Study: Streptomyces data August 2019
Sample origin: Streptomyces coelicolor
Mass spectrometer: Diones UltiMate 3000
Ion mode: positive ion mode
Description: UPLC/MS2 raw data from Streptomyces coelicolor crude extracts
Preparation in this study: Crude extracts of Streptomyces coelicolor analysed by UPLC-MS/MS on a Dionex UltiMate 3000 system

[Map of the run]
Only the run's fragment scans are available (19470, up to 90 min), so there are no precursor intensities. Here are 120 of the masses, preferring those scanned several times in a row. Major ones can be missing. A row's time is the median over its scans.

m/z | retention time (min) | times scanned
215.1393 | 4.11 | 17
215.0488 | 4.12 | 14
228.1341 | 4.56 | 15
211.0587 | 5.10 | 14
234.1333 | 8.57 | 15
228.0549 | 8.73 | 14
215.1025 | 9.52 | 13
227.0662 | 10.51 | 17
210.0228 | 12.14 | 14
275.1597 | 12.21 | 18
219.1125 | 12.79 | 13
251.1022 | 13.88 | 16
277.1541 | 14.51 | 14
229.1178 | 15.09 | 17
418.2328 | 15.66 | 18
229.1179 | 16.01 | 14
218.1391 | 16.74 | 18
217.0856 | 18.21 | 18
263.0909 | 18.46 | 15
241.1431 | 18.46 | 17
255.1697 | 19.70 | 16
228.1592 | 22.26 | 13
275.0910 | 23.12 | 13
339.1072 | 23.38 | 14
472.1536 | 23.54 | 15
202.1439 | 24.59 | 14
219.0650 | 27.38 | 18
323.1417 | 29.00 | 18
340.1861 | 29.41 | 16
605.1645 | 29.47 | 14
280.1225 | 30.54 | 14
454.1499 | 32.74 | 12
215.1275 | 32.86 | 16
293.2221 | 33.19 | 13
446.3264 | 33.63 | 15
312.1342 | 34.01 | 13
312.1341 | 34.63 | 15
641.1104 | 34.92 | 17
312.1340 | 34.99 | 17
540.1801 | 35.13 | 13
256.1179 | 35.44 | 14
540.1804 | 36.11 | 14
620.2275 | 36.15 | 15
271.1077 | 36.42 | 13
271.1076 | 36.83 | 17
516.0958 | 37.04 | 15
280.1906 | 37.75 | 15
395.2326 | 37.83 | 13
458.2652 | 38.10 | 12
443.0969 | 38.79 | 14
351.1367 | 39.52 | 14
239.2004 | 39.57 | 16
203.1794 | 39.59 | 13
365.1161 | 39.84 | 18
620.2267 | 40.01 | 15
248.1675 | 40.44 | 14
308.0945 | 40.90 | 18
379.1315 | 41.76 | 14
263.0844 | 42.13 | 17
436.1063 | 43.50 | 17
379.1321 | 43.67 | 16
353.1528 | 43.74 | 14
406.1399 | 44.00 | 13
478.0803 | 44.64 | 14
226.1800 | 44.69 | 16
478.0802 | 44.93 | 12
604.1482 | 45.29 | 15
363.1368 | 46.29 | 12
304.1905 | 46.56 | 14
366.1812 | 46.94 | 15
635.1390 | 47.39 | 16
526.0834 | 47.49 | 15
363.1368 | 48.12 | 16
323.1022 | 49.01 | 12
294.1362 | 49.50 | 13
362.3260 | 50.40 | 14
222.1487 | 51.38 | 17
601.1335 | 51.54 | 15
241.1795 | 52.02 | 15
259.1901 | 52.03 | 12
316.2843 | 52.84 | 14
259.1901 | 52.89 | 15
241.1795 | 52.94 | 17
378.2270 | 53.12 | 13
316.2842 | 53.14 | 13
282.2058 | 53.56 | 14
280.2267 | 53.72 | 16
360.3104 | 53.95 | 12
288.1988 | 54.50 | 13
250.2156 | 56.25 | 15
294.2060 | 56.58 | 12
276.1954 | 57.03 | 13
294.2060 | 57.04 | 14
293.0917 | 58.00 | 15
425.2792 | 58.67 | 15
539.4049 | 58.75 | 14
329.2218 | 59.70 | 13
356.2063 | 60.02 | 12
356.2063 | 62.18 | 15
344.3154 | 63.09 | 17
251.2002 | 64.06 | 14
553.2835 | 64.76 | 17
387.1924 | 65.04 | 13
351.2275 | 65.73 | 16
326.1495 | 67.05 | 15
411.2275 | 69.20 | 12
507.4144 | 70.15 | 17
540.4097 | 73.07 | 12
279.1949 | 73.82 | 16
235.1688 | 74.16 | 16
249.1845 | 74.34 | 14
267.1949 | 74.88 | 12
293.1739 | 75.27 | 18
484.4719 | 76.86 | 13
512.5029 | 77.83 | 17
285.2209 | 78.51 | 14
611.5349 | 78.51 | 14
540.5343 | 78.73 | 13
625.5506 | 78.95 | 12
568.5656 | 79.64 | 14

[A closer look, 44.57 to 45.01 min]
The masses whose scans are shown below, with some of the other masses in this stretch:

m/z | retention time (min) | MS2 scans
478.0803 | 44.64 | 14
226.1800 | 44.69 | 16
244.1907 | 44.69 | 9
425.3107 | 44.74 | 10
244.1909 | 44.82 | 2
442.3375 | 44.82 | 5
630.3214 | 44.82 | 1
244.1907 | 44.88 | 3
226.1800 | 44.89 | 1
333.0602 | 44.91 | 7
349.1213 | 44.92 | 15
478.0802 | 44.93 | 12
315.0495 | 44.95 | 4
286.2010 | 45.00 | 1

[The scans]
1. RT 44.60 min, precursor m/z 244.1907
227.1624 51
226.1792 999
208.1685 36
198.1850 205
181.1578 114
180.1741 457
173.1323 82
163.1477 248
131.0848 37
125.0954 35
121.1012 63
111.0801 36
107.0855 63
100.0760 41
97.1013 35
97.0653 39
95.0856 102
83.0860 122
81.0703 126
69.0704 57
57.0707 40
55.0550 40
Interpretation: Ion C13H26NO3+, likely [M+H]+ of C13H25NO3; structure open. Likely class: Fatty Acyls.
Assigned peaks:
57.0707: C4H9+
69.0704: C5H9+
81.0703: C6H9+
83.0860: C6H11+
95.0856: C7H11+
100.0760: C5H10NO+
107.0855: C8H11+
121.1012: C9H13+
163.1477: C12H19+
173.1323: C13H17+
180.1741: C12H22N+
181.1578: C12H21O+
198.1850: C12H24NO+
226.1792: C13H24NO2+
227.1624: C13H23O3+
Possible structures for C13H25NO3 [M+H]+ (probability):
21% 13-amino-13-oxotridecanoic acid, NC(=O)CCCCCCCCCCCC(=O)O (in silico)
79% none of these

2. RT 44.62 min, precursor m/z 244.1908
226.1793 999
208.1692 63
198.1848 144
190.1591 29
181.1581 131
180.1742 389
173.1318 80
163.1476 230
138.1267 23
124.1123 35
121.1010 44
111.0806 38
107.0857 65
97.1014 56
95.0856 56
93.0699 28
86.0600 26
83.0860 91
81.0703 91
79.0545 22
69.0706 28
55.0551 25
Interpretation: Ion C13H26NO3+, likely [M+H]+ of C13H25NO3; structure open. Likely class: Fatty Acyls.
Assigned peaks:
81.0703: C6H9+
83.0860: C6H11+
95.0856: C7H11+
97.1014: C7H13+
107.0857: C8H11+
121.1010: C9H13+
163.1476: C12H19+
173.1318: C13H17+
180.1742: C12H22N+
181.1581: C12H21O+
198.1848: C12H24NO+
208.1692: C13H22NO+
226.1793: C13H24NO2+
Possible structures for C13H25NO3 [M+H]+ (probability):
21% 13-amino-13-oxotridecanoic acid, NC(=O)CCCCCCCCCCCC(=O)O (in silico)
79% none of these

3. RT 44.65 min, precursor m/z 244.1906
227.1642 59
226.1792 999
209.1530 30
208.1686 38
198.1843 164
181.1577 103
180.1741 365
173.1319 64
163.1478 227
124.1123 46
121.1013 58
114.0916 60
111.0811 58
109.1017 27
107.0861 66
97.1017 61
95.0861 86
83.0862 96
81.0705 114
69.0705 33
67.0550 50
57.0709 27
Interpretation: Ion C13H26NO3+, likely [M+H]+ of C13H25NO3; structure open. Likely class: Fatty Acyls.
Assigned peaks:
67.0550: C5H7+
81.0705: C6H9+
83.0862: C6H11+
95.0861: C7H11+
97.1017: C7H13+
107.0861: C8H11+
111.0811: C7H11O+
114.0916: C6H12NO+
121.1013: C9H13+
124.1123: C8H14N+
163.1478: C12H19+
173.1319: C13H17+
180.1741: C12H22N+
181.1577: C12H21O+
198.1843: C12H24NO+
226.1792: C13H24NO2+
227.1642: C13H23O3+
Possible structures for C13H25NO3 [M+H]+ (probability):
21% 13-amino-13-oxotridecanoic acid, NC(=O)CCCCCCCCCCCC(=O)O (in silico)
79% none of these

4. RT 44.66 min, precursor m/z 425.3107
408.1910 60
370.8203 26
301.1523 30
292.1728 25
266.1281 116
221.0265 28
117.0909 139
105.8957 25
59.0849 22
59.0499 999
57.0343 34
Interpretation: C21H44O8, seen as [M+H]+; assigned to PPG (7), CC(O)COC(C)COC(C)COC(C)COC(C)COC(C)COC(C)CO. Likely class: Organooxygen compounds.
Assigned peaks:
59.0499: C3H7O+
117.0909: C6H13O2+
Possible structures for C21H44O8 [M+H]+ (probability):
94% PPG (7), CC(O)COC(C)COC(C)COC(C)COC(C)COC(C)COC(C)CO
6% none of these

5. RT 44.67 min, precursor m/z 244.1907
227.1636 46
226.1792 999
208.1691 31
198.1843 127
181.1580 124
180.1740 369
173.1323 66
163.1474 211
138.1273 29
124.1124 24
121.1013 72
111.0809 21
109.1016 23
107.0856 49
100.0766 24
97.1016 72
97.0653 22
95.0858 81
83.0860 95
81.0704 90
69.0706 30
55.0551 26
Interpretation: Ion C13H26NO3+, likely [M+H]+ of C13H25NO3; structure open. Likely class: Fatty Acyls.
Assigned peaks:
81.0704: C6H9+
83.0860: C6H11+
95.0858: C7H11+
97.1016: C7H13+
107.0856: C8H11+
121.1013: C9H13+
163.1474: C12H19+
173.1323: C13H17+
180.1740: C12H22N+
181.1580: C12H21O+
198.1843: C12H24NO+
226.1792: C13H24NO2+
227.1636: C13H23O3+
Possible structures for C13H25NO3 [M+H]+ (probability):
21% 13-amino-13-oxotridecanoic acid, NC(=O)CCCCCCCCCCCC(=O)O (in silico)
79% none of these

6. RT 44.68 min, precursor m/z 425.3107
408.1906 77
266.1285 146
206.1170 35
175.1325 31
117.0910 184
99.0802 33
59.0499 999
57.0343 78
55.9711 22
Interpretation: Tentative: PPG (7) (C21H44O8, [M+H]+), CC(O)COC(C)COC(C)COC(C)COC(C)COC(C)COC(C)CO, or a close isomer. (Organic oxygen compounds / Organooxygen compounds).
Assigned peaks:
57.0343: C3H5O+
59.0499: C3H7O+
99.0802: C6H11O+
117.0910: C6H13O2+
175.1325: C9H19O3+

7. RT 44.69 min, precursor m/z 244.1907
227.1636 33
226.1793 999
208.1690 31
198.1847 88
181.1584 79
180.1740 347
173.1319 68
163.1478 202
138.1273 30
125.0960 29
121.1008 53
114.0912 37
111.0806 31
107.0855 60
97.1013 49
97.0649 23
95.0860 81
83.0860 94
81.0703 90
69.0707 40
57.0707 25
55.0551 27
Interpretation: Ion C13H26NO3+, likely [M+H]+ of C13H25NO3; structure open. Likely class: Fatty Acyls.
Assigned peaks:
81.0703: C6H9+
83.0860: C6H11+
95.0860: C7H11+
97.1013: C7H13+
107.0855: C8H11+
121.1008: C9H13+
163.1478: C12H19+
173.1319: C13H17+
180.1740: C12H22N+
181.1584: C12H21O+
198.1847: C12H24NO+
226.1793: C13H24NO2+
Possible structures for C13H25NO3 [M+H]+ (probability):
21% 13-amino-13-oxotridecanoic acid, NC(=O)CCCCCCCCCCCC(=O)O (in silico)
79% none of these

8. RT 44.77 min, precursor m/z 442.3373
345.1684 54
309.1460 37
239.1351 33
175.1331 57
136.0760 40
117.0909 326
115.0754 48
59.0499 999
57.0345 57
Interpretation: Appears at about the same time as scan 4, and together they fit one molecule, C21H44O8, as [M+H]+ there and [M+NH4]+ here. Likely PPG (7), CC(O)COC(C)COC(C)COC(C)COC(C)COC(C)COC(C)CO (C21H44O8, [M+NH4]+). Likely class: Organooxygen compounds.
Assigned peaks:
59.0499: C3H7O+
115.0754: C6H11O2+
117.0909: C6H13O2+
175.1331: C9H19O3+
Possible structures for C21H44O8 [M+NH4]+ (probability):
84% PPG (7), CC(O)COC(C)COC(C)COC(C)COC(C)COC(C)COC(C)CO
3% CC(O)COCC(C)OCC(C)OCC(C)OCC(C)OCC(C)OCC(C)O
13% none of these

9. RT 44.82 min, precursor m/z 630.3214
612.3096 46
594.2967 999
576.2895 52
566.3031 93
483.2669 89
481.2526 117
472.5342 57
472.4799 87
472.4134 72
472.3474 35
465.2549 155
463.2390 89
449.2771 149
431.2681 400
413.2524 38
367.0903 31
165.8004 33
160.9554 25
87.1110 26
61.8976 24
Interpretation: Best ion formula, uncertain: C33H48N3O7S+.
Assigned peaks:
431.2681: C28H35N2O2+
449.2771: C28H37N2O3+
481.2526: C28H37N2O3S+
483.2669: C28H39N2O3S+
566.3031: C32H44N3O4S+
576.2895: C33H42N3O4S+
594.2967: C33H44N3O5S+
612.3096: C33H46N3O6S+

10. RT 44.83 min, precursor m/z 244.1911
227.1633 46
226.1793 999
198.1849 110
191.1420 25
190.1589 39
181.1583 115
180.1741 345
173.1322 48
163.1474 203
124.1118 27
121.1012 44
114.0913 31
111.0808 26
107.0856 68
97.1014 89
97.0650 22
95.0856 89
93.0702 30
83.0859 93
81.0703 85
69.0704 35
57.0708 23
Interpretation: Ion C13H26NO3+, likely [M+H]+ of C13H25NO3; structure open. Likely class: Fatty Acyls.
Assigned peaks:
81.0703: C6H9+
83.0859: C6H11+
95.0856: C7H11+
97.1014: C7H13+
107.0856: C8H11+
121.1012: C9H13+
163.1474: C12H19+
173.1322: C13H17+
180.1741: C12H22N+
181.1583: C12H21O+
198.1849: C12H24NO+
226.1793: C13H24NO2+
227.1633: C13H23O3+
Possible structures for C13H25NO3 [M+H]+ (probability):
21% 13-amino-13-oxotridecanoic acid, NC(=O)CCCCCCCCCCCC(=O)O (in silico)
79% none of these

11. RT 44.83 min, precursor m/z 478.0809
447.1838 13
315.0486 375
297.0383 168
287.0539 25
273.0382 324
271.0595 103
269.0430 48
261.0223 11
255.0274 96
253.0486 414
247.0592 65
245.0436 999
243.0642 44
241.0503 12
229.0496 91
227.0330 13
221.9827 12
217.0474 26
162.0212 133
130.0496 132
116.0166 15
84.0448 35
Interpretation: Ion formula C21H20NO10S+; adduct and structure open. Likely class: Carboxylic acids and derivatives.
Assigned peaks:
130.0496: C5H8NO3+
162.0212: C5H8NO3S+
229.0496: C13H9O4+
243.0642: C14H11O4+
245.0436: C13H9O5+
247.0592: C13H11O5+
253.0486: C15H9O4+
271.0595: C15H11O5+
273.0382: C14H9O6+
297.0383: C16H9O6+

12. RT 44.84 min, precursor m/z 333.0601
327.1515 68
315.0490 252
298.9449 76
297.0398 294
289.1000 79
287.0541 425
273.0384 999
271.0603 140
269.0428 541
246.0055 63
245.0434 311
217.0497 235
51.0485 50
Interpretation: Ion formula C16H13O8+; adduct and structure open.
Assigned peaks:
217.0497: C12H9O4+
245.0434: C13H9O5+
269.0428: C15H9O5+
271.0603: C15H11O5+
273.0384: C14H9O6+
287.0541: C15H11O6+
297.0398: C16H9O6+
315.0490: C16H11O7+

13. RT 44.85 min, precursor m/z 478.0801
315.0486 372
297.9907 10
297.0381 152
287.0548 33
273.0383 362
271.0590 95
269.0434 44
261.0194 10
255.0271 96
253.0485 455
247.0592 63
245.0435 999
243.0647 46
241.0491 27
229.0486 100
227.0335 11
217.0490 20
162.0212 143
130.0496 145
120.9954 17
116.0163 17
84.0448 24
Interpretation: Ion formula C21H20NO10S+; adduct and structure open. Likely class: Carboxylic acids and derivatives.
Assigned peaks:
130.0496: C5H8NO3+
162.0212: C5H8NO3S+
229.0486: C13H9O4+
243.0647: C14H11O4+
245.0435: C13H9O5+
247.0592: C13H11O5+
253.0485: C15H9O4+
269.0434: C15H9O5+
271.0590: C15H11O5+
273.0383: C14H9O6+
297.0381: C16H9O6+

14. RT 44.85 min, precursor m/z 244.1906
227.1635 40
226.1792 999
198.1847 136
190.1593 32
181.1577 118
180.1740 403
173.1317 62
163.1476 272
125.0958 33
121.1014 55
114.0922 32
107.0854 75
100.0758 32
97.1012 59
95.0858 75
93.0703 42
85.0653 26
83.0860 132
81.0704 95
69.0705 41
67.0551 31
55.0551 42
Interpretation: Ion C13H26NO3+, likely [M+H]+ of C13H25NO3; structure open. Likely class: Fatty Acyls.
Assigned peaks:
55.0551: C4H7+
69.0705: C5H9+
81.0704: C6H9+
83.0860: C6H11+
93.0703: C7H9+
95.0858: C7H11+
97.1012: C7H13+
107.0854: C8H11+
121.1014: C9H13+
163.1476: C12H19+
173.1317: C13H17+
180.1740: C12H22N+
181.1577: C12H21O+
198.1847: C12H24NO+
226.1792: C13H24NO2+
227.1635: C13H23O3+
Possible structures for C13H25NO3 [M+H]+ (probability):
21% 13-amino-13-oxotridecanoic acid, NC(=O)CCCCCCCCCCCC(=O)O (in silico)
79% none of these

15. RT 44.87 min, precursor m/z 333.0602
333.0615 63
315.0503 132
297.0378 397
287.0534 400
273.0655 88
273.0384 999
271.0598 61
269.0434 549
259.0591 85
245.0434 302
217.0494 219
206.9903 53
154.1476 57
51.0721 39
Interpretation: Ion formula C16H13O8+; adduct and structure open.
Assigned peaks:
217.0494: C12H9O4+
245.0434: C13H9O5+
259.0591: C14H11O5+
269.0434: C15H9O5+
271.0598: C15H11O5+
273.0384: C14H9O6+
287.0534: C15H11O6+
297.0378: C16H9O6+
315.0503: C16H11O7+
333.0615: C16H13O8+ (precursor)

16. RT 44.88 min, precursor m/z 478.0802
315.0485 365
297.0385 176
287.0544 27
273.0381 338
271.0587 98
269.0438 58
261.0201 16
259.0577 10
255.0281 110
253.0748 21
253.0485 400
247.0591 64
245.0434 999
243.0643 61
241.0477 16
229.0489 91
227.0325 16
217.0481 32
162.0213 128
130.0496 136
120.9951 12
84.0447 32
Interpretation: Ion formula C21H20NO10S+; adduct and structure open. Likely class: Carboxylic acids and derivatives.
Assigned peaks:
130.0496: C5H8NO3+
162.0213: C5H8NO3S+
229.0489: C13H9O4+
243.0643: C14H11O4+
245.0434: C13H9O5+
247.0591: C13H11O5+
253.0485: C15H9O4+
269.0438: C15H9O5+
273.0381: C14H9O6+
297.0385: C16H9O6+

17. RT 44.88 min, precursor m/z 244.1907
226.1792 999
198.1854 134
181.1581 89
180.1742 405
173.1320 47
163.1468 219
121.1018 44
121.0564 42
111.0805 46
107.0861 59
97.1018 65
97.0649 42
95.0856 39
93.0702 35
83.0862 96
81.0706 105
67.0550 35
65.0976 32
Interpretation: Ion C13H26NO3+, likely [M+H]+ of C13H25NO3; structure open. Likely class: Fatty Acyls.
Assigned peaks:
81.0706: C6H9+
83.0862: C6H11+
97.0649: C6H9O+
97.1018: C7H13+
107.0861: C8H11+
111.0805: C7H11O+
121.1018: C9H13+
163.1468: C12H19+
173.1320: C13H17+
180.1742: C12H22N+
181.1581: C12H21O+
198.1854: C12H24NO+
226.1792: C13H24NO2+
Possible structures for C13H25NO3 [M+H]+ (probability):
21% 13-amino-13-oxotridecanoic acid, NC(=O)CCCCCCCCCCCC(=O)O (in silico)
79% none of these

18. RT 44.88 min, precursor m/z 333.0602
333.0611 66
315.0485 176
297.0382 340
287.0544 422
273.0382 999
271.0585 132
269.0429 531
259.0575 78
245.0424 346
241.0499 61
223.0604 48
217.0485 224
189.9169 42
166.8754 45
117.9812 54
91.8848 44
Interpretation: Ion C16H13O8+, likely [M+H]+ of C16H12O8; structure open.
Assigned peaks:
217.0485: C12H9O4+
241.0499: C14H9O4+
245.0424: C13H9O5+
269.0429: C15H9O5+
271.0585: C15H11O5+
273.0382: C14H9O6+
287.0544: C15H11O6+
297.0382: C16H9O6+
315.0485: C16H11O7+
333.0611: C16H13O8+ (precursor)

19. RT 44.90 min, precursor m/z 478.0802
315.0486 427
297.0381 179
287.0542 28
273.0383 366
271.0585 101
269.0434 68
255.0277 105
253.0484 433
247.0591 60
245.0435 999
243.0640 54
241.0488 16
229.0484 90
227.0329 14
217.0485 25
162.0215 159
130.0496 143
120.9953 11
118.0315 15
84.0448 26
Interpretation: Ion formula C21H20NO10S+; adduct and structure open. Likely class: Carboxylic acids and derivatives.
Assigned peaks:
130.0496: C5H8NO3+
162.0215: C5H8NO3S+
229.0484: C13H9O4+
243.0640: C14H11O4+
245.0435: C13H9O5+
247.0591: C13H11O5+
253.0484: C15H9O4+
269.0434: C15H9O5+
273.0383: C14H9O6+

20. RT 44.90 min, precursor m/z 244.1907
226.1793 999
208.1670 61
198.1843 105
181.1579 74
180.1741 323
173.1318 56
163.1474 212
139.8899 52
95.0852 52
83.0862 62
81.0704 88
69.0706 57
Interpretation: Ion C13H26NO3+, likely [M+H]+ of C13H25NO3; structure open. Likely class: Fatty Acyls.
Assigned peaks:
69.0706: C5H9+
81.0704: C6H9+
83.0862: C6H11+
95.0852: C7H11+
163.1474: C12H19+
173.1318: C13H17+
180.1741: C12H22N+
181.1579: C12H21O+
198.1843: C12H24NO+
226.1793: C13H24NO2+
Possible structures for C13H25NO3 [M+H]+ (probability):
21% 13-amino-13-oxotridecanoic acid, NC(=O)CCCCCCCCCCCC(=O)O (in silico)
79% none of these

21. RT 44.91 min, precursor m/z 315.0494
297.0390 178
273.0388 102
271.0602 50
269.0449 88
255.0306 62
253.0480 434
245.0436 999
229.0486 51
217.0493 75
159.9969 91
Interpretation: Appears at about the same time as scan 18, and together they fit one molecule, C16H12O8, as [M+H]+ there and [M+H-H2O]+ here. So this ion is probably C16H11O7+.
Assigned peaks:
217.0493: C12H9O4+
229.0486: C13H9O4+
245.0436: C13H9O5+
253.0480: C15H9O4+
269.0449: C15H9O5+
271.0602: C15H11O5+
273.0388: C14H9O6+
297.0390: C16H9O6+

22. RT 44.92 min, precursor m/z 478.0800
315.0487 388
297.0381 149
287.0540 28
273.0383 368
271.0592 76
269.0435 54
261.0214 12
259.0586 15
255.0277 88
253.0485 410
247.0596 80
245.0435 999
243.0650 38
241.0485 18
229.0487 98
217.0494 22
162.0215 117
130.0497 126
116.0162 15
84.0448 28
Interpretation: Ion formula C21H20NO10S+; adduct and structure open. Likely class: Carboxylic acids and derivatives.
Assigned peaks:
130.0497: C5H8NO3+
162.0215: C5H8NO3S+
229.0487: C13H9O4+
245.0435: C13H9O5+
247.0596: C13H11O5+
253.0485: C15H9O4+
269.0435: C15H9O5+
271.0592: C15H11O5+
273.0383: C14H9O6+
315.0487: C16H11O7+

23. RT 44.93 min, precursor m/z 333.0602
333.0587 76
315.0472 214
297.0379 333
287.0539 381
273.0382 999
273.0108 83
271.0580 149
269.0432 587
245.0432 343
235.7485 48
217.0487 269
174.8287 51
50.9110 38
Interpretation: Ion formula C16H13O8+; adduct and structure open.
Assigned peaks:
217.0487: C12H9O4+
245.0432: C13H9O5+
269.0432: C15H9O5+
271.0580: C15H11O5+
273.0382: C14H9O6+
287.0539: C15H11O6+
297.0379: C16H9O6+
315.0472: C16H11O7+
333.0587: C16H13O8+ (precursor)

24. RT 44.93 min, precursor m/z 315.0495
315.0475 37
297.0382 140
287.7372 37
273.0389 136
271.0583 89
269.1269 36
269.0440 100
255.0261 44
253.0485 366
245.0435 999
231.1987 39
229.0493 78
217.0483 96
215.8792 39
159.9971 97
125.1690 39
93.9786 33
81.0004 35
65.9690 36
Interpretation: Elutes with scan 18, and together they fit one molecule, C16H12O8, as [M+H]+ there and [M+H-H2O]+ here. So this ion is probably C16H11O7+.
Assigned peaks:
217.0483: C12H9O4+
229.0493: C13H9O4+
245.0435: C13H9O5+
253.0485: C15H9O4+
269.0440: C15H9O5+
271.0583: C15H11O5+
273.0389: C14H9O6+
297.0382: C16H9O6+
315.0475: C16H11O7+ (precursor)

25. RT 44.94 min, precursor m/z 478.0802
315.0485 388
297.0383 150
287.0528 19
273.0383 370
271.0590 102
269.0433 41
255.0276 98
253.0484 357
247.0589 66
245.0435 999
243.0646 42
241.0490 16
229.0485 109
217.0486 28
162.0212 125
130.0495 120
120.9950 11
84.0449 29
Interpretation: Ion formula C21H20NO10S+; adduct and structure open. Likely class: Carboxylic acids and derivatives.
Assigned peaks:
130.0495: C5H8NO3+
162.0212: C5H8NO3S+
229.0485: C13H9O4+
243.0646: C14H11O4+
245.0435: C13H9O5+
247.0589: C13H11O5+
253.0484: C15H9O4+
269.0433: C15H9O5+
271.0590: C15H11O5+
273.0383: C14H9O6+
297.0383: C16H9O6+

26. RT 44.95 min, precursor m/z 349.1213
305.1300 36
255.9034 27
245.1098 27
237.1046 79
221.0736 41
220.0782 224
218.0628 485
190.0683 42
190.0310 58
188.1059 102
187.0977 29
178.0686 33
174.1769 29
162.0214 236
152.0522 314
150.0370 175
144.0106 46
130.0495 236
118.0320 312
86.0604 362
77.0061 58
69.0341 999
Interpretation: Ion C17H21N2O4S+, likely [M+H]+ of C17H20N2O4S; structure open.
Assigned peaks:
69.0341: C4H5O+
77.0061: C2H5OS+
86.0604: C4H8NO+
118.0320: C4H8NOS+
130.0495: C5H8NO3+
144.0106: C5H6NO2S+
150.0370: C8H8NS+
152.0522: C8H10NS+
162.0214: C5H8NO3S+
188.1059: C12H14NO+
190.0310: C10H8NOS+
190.0683: C11H12NS+
218.0628: C12H12NOS+
220.0782: C12H14NOS+
221.0736: C11H13N2OS+
237.1046: C12H17N2OS+

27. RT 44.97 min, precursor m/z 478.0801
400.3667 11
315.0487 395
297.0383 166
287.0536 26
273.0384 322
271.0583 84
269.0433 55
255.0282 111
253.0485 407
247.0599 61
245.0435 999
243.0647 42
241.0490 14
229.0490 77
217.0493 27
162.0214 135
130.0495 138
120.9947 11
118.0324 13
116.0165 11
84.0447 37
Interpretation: Ion formula C21H20NO10S+; adduct and structure open. Likely class: Carboxylic acids and derivatives.
Assigned peaks:
130.0495: C5H8NO3+
162.0214: C5H8NO3S+
229.0490: C13H9O4+
243.0647: C14H11O4+
245.0435: C13H9O5+
247.0599: C13H11O5+
253.0485: C15H9O4+
269.0433: C15H9O5+
273.0384: C14H9O6+
297.0383: C16H9O6+

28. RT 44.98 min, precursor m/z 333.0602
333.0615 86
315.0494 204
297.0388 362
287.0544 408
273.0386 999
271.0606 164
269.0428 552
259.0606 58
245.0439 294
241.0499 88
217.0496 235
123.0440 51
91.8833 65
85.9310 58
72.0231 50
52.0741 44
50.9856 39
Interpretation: Ion formula C16H13O8+; adduct and structure open.
Assigned peaks:
123.0440: C7H7O2+
217.0496: C12H9O4+
241.0499: C14H9O4+
245.0439: C13H9O5+
259.0606: C14H11O5+
269.0428: C15H9O5+
271.0606: C15H11O5+
273.0386: C14H9O6+
287.0544: C15H11O6+
297.0388: C16H9O6+
315.0494: C16H11O7+
333.0615: C16H13O8+ (precursor)

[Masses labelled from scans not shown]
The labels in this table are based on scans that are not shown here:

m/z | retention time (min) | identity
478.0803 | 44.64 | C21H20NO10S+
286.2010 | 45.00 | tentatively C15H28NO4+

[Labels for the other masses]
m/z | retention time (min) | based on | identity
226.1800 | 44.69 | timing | probably [M+H-H2O]+ of the molecule that gives 244.1907 (C13H25NO3)
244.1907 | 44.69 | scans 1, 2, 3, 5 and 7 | probably C13H25NO3 [M+H]+
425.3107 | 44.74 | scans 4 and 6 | PPG (7), C21H44O8 [M+H]+, usually a lab contaminant
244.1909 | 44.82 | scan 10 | probably C13H25NO3 [M+H]+
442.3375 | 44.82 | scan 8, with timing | probably [M+NH4]+ of the molecule that gives 425.3107 (PPG (7)), usually a lab contaminant
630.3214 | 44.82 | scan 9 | tentatively C33H48N3O7S+
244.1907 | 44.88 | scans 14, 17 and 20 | probably C13H25NO3 [M+H]+
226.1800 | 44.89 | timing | probably [M+H-H2O]+ of the molecule that gives 244.1907 (C13H25NO3)
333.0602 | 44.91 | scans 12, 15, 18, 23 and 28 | probably C16H12O8 [M+H]+
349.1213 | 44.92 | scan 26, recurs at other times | probably C17H20N2O4S [M+H]+ (perhaps background, or a peak's tail)
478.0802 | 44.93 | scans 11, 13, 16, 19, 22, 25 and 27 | C21H20NO10S+
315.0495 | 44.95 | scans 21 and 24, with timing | probably [M+H-H2O]+ of the molecule that gives 333.0602 (C16H12O8)

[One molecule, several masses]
- At 44.69 min, 2 masses probably come from one molecule, C13H25NO3: 244.1907 [M+H]+ and 226.1800 [M+H-H2O]+.
- At 44.74 min, 2 masses probably come from one molecule, PPG (7) (C21H44O8), usually a lab contaminant: 425.3107 [M+H]+ and 442.3375 [M+NH4]+.
- At 44.88 min, 2 masses probably come from one molecule, C13H25NO3: 244.1907 [M+H]+ and 226.1800 [M+H-H2O]+.
- At 44.91 min, 2 masses probably come from one molecule, C16H12O8: 333.0602 [M+H]+ and 315.0495 [M+H-H2O]+.